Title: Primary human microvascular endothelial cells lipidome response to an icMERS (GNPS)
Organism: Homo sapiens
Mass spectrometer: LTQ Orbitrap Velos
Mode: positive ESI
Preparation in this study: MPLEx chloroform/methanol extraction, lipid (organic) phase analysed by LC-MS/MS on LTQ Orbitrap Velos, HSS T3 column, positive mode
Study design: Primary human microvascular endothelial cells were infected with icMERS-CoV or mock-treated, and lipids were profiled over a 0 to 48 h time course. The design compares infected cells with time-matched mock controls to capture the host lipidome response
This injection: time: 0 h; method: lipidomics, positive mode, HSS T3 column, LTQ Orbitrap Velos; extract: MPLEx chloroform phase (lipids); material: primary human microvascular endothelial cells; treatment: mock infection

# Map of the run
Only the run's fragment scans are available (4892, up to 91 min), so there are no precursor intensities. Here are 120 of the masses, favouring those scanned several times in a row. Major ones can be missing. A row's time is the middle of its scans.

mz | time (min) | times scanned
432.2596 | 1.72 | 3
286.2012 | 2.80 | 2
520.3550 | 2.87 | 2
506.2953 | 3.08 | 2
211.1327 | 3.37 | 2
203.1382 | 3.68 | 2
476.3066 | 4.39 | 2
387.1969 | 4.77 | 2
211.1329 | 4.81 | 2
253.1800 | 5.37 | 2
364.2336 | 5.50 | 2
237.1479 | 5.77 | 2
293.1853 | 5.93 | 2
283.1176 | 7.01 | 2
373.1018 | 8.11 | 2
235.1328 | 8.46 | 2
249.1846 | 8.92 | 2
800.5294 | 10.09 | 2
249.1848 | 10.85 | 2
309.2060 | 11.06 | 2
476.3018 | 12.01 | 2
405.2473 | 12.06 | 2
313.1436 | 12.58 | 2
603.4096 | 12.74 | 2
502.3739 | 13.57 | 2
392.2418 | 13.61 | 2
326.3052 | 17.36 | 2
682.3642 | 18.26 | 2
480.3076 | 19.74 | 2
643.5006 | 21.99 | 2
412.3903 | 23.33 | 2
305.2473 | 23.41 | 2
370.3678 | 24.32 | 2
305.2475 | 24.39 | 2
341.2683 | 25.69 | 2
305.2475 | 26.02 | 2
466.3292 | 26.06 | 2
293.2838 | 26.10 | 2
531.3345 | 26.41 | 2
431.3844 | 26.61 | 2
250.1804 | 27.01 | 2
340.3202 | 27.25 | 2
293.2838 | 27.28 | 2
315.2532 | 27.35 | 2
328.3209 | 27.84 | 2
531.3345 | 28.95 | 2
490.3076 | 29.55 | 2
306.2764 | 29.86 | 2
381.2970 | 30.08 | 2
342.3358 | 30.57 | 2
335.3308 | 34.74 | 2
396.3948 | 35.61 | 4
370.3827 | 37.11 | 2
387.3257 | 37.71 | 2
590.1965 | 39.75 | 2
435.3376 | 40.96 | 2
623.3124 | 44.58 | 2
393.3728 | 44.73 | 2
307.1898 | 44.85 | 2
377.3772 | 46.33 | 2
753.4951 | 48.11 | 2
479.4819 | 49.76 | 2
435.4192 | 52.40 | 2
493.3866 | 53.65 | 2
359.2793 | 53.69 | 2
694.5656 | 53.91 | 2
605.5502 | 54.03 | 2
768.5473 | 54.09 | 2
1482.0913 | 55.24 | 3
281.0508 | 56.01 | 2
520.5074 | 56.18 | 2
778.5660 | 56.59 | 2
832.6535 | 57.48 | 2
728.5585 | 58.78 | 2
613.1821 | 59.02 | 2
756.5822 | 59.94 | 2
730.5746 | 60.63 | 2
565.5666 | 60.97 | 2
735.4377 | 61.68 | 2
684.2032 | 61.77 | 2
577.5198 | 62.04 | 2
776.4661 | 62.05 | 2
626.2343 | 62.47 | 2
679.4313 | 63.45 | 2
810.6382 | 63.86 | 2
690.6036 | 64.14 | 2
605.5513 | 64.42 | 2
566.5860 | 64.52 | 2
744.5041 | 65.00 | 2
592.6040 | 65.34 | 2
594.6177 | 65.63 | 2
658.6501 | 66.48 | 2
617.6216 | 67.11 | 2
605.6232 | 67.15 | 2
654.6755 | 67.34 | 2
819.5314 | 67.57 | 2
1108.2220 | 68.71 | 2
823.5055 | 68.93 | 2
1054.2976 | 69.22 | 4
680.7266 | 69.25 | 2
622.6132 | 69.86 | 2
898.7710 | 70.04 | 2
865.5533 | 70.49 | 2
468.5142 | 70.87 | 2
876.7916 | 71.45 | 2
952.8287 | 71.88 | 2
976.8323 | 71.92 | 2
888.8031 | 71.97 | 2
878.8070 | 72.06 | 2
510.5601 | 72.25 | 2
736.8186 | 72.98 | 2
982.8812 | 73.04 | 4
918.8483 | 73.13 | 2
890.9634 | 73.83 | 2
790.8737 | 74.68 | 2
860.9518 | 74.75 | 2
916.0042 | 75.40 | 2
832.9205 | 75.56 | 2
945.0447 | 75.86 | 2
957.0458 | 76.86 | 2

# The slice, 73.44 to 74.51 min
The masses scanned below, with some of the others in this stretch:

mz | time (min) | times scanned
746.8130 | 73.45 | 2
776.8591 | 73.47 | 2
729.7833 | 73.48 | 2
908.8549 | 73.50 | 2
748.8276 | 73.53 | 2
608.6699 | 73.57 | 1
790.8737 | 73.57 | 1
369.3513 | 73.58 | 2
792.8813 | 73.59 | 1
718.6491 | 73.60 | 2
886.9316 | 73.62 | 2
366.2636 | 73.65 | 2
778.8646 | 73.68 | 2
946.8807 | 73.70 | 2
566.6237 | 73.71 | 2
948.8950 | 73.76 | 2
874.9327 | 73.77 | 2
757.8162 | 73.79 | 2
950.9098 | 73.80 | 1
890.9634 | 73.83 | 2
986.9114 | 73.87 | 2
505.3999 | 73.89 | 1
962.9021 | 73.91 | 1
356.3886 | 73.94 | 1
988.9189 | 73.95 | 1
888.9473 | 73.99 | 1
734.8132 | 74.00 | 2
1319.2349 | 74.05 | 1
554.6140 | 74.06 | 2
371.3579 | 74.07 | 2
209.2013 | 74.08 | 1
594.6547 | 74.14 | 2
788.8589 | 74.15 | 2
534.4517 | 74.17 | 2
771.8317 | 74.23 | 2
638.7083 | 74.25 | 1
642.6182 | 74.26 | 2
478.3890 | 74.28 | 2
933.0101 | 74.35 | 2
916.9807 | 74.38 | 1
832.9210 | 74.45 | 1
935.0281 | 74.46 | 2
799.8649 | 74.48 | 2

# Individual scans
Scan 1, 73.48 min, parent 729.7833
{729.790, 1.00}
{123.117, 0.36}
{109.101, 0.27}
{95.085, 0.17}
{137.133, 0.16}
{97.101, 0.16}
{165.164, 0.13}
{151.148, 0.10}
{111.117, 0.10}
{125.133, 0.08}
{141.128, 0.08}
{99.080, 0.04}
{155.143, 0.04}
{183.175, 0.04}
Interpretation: Candidate ion formulas, none certain: C51H101O+, score 0.87. If right, neutral C51H100O, [M+H]+. Assuming C51H101O+: assigned ions: 183.175 C12H23O+, 165.164 C12H21+, 155.143 C10H19O+, 151.148 C11H19+, 141.128 C9H17O+, 137.133 C10H17+, 125.133 C9H17+, 123.117 C9H15+, 111.117 C8H15+, 109.101 C8H13+, 99.080 C6H11O+, 97.101 C7H13+, 95.085 C7H11+.

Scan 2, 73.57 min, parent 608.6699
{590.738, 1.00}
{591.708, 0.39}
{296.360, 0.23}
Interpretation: Best ion formula, uncertain: C41H86NO+.

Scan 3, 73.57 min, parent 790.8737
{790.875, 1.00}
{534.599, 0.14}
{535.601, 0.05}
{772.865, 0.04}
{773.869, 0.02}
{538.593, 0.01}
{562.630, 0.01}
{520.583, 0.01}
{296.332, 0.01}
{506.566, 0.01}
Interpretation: Tentatively N,N-dioctadecyloctadecan-1-amine oxide, CCCCCCCCCCCCCCCCCC[N+]([O-])(CCCCCCCCCCCCCCCCCC)CCCCCCCCCCCCCCCCCC or a related isomer (C54H111NO, [M+H]+).
Fragment ions:
296.332 C20H42N+
506.566 C35H72N+
520.583 C36H74N+
534.599 C37H76N+
538.593 C36H76NO+
562.630 C39H80N+
772.865 C54H110N+ (H2O lost)
790.875 C54H112NO+ (precursor)

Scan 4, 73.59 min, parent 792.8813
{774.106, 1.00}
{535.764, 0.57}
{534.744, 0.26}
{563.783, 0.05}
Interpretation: Best ion formula, uncertain: C54H112NO+. What was isolated is the M+2 isotope of that ion.

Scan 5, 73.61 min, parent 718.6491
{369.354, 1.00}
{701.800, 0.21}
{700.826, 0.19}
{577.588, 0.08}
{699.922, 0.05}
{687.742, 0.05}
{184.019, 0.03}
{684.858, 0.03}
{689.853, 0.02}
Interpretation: Fragments are those of a cholesteryl ester. Mass fits CE 22:4, C49H80O2, as [M+NH4]+.

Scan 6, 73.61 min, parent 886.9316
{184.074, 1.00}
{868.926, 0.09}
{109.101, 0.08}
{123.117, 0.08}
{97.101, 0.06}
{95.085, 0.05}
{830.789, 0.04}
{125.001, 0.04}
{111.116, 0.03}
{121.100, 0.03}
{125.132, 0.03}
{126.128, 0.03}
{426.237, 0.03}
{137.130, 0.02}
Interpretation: Low-mass fragments fit 123.117 C9H15+, 109.101 C8H13+, 97.101 C7H13+, 95.085 C7H11+.

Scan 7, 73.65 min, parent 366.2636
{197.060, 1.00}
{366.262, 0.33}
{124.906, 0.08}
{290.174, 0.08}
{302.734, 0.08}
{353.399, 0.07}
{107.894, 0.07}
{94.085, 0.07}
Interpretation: Best ion formula, uncertain: C21H36NO4+.

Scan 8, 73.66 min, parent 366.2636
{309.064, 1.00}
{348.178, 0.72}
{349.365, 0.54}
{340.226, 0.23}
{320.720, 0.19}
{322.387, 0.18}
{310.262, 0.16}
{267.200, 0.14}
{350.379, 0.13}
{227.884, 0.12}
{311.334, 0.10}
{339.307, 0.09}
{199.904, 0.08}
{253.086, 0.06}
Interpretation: Best ion formula, uncertain: C21H36NO4+. Much of the strong signal is not assigned to this ion.

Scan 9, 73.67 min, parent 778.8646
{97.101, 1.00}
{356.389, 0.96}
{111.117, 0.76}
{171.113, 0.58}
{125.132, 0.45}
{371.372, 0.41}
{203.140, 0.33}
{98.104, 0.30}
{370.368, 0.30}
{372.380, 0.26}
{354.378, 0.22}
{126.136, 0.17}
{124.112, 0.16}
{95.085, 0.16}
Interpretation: Low-mass fragments fit 171.113 C8H15N2O2+, 125.132 C9H17+, 124.112 C8H14N+, 111.117 C8H15+, 97.101 C7H13+, 95.085 C7H11+.

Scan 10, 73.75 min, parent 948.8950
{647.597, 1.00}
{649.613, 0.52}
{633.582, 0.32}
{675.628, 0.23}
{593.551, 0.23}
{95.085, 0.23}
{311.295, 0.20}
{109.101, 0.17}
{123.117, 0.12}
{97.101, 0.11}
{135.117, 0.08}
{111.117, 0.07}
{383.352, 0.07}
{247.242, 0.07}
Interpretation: Lipid: TG 57:1 (C60H114O6, [M+NH4]+). Sum composition; the individual chains are not resolved.
Fragment ions:
95.085 C7H11+
97.101 C7H13+
109.101 C8H13+
111.117 C8H15+
123.117 C9H15+
135.117 C10H15+
247.242 C18H31+
311.295 C20H39O2+
383.352 C24H47O3+
593.551 C38H73O4+
633.582 C41H77O4+
647.597 C42H79O4+
649.613 C42H81O4+
675.628 C44H83O4+

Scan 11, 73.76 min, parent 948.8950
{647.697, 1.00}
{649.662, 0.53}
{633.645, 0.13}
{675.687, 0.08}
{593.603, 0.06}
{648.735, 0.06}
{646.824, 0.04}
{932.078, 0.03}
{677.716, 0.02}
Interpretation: Best ion formula, uncertain: C60H118NO6+.

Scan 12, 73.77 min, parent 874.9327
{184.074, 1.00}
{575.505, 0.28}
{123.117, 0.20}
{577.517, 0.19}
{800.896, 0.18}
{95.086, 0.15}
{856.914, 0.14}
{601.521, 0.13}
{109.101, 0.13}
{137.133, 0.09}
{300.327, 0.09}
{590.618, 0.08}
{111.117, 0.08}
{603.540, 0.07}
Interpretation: Low-mass fragments fit 137.133 C10H17+, 123.117 C9H15+, 111.117 C8H15+, 109.101 C8H13+, 95.086 C7H11+.

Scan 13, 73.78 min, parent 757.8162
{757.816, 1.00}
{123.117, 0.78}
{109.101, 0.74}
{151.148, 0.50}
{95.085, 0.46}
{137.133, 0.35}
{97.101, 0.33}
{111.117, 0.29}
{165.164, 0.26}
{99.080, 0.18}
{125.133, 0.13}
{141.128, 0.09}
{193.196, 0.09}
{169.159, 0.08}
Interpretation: Candidate ion formulas, none certain: C53H105O+, score 0.82. If right, neutral C53H104O, [M+H]+. Assuming C53H105O+: fragments: 193.196 C14H25+, 169.159 C11H21O+, 165.164 C12H21+, 151.148 C11H19+, 141.128 C9H17O+, 137.133 C10H17+, 125.133 C9H17+, 123.117 C9H15+, 111.117 C8H15+, 109.101 C8H13+, 99.080 C6H11O+, 97.101 C7H13+, 95.085 C7H11+.

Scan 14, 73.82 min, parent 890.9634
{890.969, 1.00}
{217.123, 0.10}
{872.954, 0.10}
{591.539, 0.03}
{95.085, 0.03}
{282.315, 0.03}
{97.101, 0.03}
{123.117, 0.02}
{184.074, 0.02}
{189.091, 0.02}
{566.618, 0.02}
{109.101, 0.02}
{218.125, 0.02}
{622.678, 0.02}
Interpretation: Precursor loses H2O to 872.954. Low-mass fragments fit 123.117 C9H15+, 109.101 C8H13+, 97.101 C7H13+, 95.085 C7H11+.

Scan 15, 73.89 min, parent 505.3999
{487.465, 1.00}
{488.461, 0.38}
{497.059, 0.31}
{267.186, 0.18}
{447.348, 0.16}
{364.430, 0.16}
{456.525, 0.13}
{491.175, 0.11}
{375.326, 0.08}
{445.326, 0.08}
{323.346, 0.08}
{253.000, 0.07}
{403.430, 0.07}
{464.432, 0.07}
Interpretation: Best ion formula, uncertain: C30H53N2O4+. A better scan would help confirm this. Much of the strong signal is not assigned to this ion.

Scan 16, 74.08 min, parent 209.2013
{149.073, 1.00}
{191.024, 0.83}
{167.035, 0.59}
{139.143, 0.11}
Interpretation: The ion is C13H25N2+. A better scan would help confirm this. Much of the strong signal is not assigned to this ion.

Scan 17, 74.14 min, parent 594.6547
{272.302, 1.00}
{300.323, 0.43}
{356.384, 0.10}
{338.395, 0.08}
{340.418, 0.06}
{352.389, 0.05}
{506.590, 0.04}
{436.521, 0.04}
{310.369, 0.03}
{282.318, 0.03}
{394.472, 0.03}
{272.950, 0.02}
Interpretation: The ion is C40H84NO+. A better scan would help confirm this. Much of the strong signal is not assigned to this ion.

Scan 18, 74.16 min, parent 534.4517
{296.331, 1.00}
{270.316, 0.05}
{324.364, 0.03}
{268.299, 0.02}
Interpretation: Best ion formula, uncertain: C33H60NO4+.
Fragment ions:
270.316 C18H40N+
296.331 C20H42N+

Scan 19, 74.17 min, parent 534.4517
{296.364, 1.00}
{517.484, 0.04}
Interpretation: Best ion formula, uncertain: C33H60NO4+. A better scan would help confirm this.

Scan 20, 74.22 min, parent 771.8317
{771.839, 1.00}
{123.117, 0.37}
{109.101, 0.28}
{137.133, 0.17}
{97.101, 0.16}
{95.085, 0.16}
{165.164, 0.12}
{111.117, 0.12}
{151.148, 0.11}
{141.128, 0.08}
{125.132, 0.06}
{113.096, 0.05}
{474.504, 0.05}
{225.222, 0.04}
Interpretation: Low-mass fragments fit 165.164 C12H21+, 151.148 C11H19+, 141.128 C9H17O+, 137.133 C10H17+, 125.132 C9H17+, 123.117 C9H15+, 113.096 C7H13O+, 111.117 C8H15+, 109.101 C8H13+, 97.101 C7H13+, 95.085 C7H11+.

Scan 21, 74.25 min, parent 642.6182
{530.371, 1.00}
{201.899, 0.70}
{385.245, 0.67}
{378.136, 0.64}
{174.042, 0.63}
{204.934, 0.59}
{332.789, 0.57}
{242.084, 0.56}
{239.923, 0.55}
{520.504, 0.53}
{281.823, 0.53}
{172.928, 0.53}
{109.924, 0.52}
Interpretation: Best ion formula, uncertain: C43H80NO2+.

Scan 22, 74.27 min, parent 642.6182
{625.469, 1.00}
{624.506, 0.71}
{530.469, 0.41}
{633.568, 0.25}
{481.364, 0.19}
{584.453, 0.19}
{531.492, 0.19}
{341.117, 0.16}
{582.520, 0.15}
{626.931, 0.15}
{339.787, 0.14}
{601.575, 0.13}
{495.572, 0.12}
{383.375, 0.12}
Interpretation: Best ion formula, uncertain: C43H80NO2+.

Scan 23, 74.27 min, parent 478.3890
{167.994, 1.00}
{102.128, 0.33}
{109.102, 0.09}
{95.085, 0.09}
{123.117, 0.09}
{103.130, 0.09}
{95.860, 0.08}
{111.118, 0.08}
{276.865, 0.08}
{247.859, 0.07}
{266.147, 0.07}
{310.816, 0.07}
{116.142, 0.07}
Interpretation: Best ion formula, uncertain: C29H52NO4+. A better scan would help confirm this.

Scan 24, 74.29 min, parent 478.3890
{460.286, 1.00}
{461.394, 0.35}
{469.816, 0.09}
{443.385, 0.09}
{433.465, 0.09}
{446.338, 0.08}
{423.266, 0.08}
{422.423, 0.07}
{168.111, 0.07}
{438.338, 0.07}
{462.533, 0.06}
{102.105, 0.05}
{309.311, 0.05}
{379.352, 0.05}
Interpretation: Best ion formula, uncertain: C29H52NO4+. Much of the strong signal is not assigned to this ion.

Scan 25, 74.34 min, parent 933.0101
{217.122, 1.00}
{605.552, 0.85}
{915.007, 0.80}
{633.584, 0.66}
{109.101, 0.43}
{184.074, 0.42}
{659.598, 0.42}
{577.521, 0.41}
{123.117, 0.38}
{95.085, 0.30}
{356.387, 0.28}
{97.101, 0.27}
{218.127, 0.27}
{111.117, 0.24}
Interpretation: Low-mass fragments fit 123.117 C9H15+, 111.117 C8H15+, 109.101 C8H13+, 97.101 C7H13+, 95.085 C7H11+.

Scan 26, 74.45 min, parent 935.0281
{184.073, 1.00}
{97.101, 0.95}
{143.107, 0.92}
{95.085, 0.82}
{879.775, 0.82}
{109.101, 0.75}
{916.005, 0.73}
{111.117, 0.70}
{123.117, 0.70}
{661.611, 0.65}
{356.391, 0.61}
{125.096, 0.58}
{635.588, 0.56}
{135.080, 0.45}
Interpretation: Low-mass fragments fit 143.107 C8H15O2+, 135.080 C9H11O+, 125.096 C8H13O+, 123.117 C9H15+, 111.117 C8H15+, 109.101 C8H13+, 97.101 C7H13+, 95.085 C7H11+.

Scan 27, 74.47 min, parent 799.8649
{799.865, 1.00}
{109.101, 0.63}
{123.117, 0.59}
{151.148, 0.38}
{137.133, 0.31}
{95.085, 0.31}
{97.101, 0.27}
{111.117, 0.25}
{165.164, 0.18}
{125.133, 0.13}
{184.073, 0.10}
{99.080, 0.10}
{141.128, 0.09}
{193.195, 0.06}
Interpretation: Low-mass fragments fit 165.164 C12H21+, 151.148 C11H19+, 141.128 C9H17O+, 137.133 C10H17+, 125.133 C9H17+, 123.117 C9H15+, 111.117 C8H15+, 109.101 C8H13+, 99.080 C6H11O+, 97.101 C7H13+, 95.085 C7H11+.

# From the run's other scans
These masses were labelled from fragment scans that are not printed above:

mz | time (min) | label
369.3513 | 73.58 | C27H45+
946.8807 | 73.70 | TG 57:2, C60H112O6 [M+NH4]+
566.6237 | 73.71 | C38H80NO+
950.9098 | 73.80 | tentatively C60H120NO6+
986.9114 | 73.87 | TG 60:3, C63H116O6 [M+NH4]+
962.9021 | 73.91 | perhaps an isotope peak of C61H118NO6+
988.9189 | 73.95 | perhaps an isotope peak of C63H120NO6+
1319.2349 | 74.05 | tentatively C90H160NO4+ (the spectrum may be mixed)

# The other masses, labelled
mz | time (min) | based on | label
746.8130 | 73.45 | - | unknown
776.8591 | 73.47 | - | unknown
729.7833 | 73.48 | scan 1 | unknown
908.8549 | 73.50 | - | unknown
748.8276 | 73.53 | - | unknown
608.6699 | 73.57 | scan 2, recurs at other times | tentatively C41H86NO+ (perhaps background, or a peak's tail)
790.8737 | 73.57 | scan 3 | tentatively N,N-dioctadecyloctadecan-1-amine oxide or an isomer, C54H111NO [M+H]+, usually a lab contaminant
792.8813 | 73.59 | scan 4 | perhaps an isotope peak of C54H112NO+
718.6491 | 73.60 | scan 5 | CE 22:4, C49H80O2 [M+NH4]+
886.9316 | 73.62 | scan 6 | unknown
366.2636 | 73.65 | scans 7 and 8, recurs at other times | tentatively C21H36NO4+ (perhaps background, or a peak's tail)
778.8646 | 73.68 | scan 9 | unknown
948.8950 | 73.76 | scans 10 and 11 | TG 57:1, C60H114O6 [M+NH4]+
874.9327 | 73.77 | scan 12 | unknown
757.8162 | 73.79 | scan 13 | unknown
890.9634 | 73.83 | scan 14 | unknown
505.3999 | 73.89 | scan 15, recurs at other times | tentatively C30H53N2O4+ (the spectrum may be mixed) (perhaps background, or a peak's tail)
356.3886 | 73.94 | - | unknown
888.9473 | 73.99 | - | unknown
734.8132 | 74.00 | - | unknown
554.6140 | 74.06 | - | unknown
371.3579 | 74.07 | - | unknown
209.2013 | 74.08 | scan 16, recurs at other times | probably C13H25N2+ (the spectrum may be mixed) (perhaps background, or a peak's tail)
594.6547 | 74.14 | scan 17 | probably C40H84NO+ (the spectrum may be mixed)
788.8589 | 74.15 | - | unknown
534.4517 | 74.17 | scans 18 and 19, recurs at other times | tentatively C33H60NO4+ (perhaps background, or a peak's tail)
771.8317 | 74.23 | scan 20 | unknown
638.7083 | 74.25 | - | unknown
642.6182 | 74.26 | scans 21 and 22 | tentatively C43H80NO2+
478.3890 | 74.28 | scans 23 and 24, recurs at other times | tentatively C29H52NO4+ (perhaps background, or a peak's tail)
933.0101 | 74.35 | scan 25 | unknown
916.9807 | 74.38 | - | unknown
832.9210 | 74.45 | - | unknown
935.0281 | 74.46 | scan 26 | unknown
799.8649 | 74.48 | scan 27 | unknown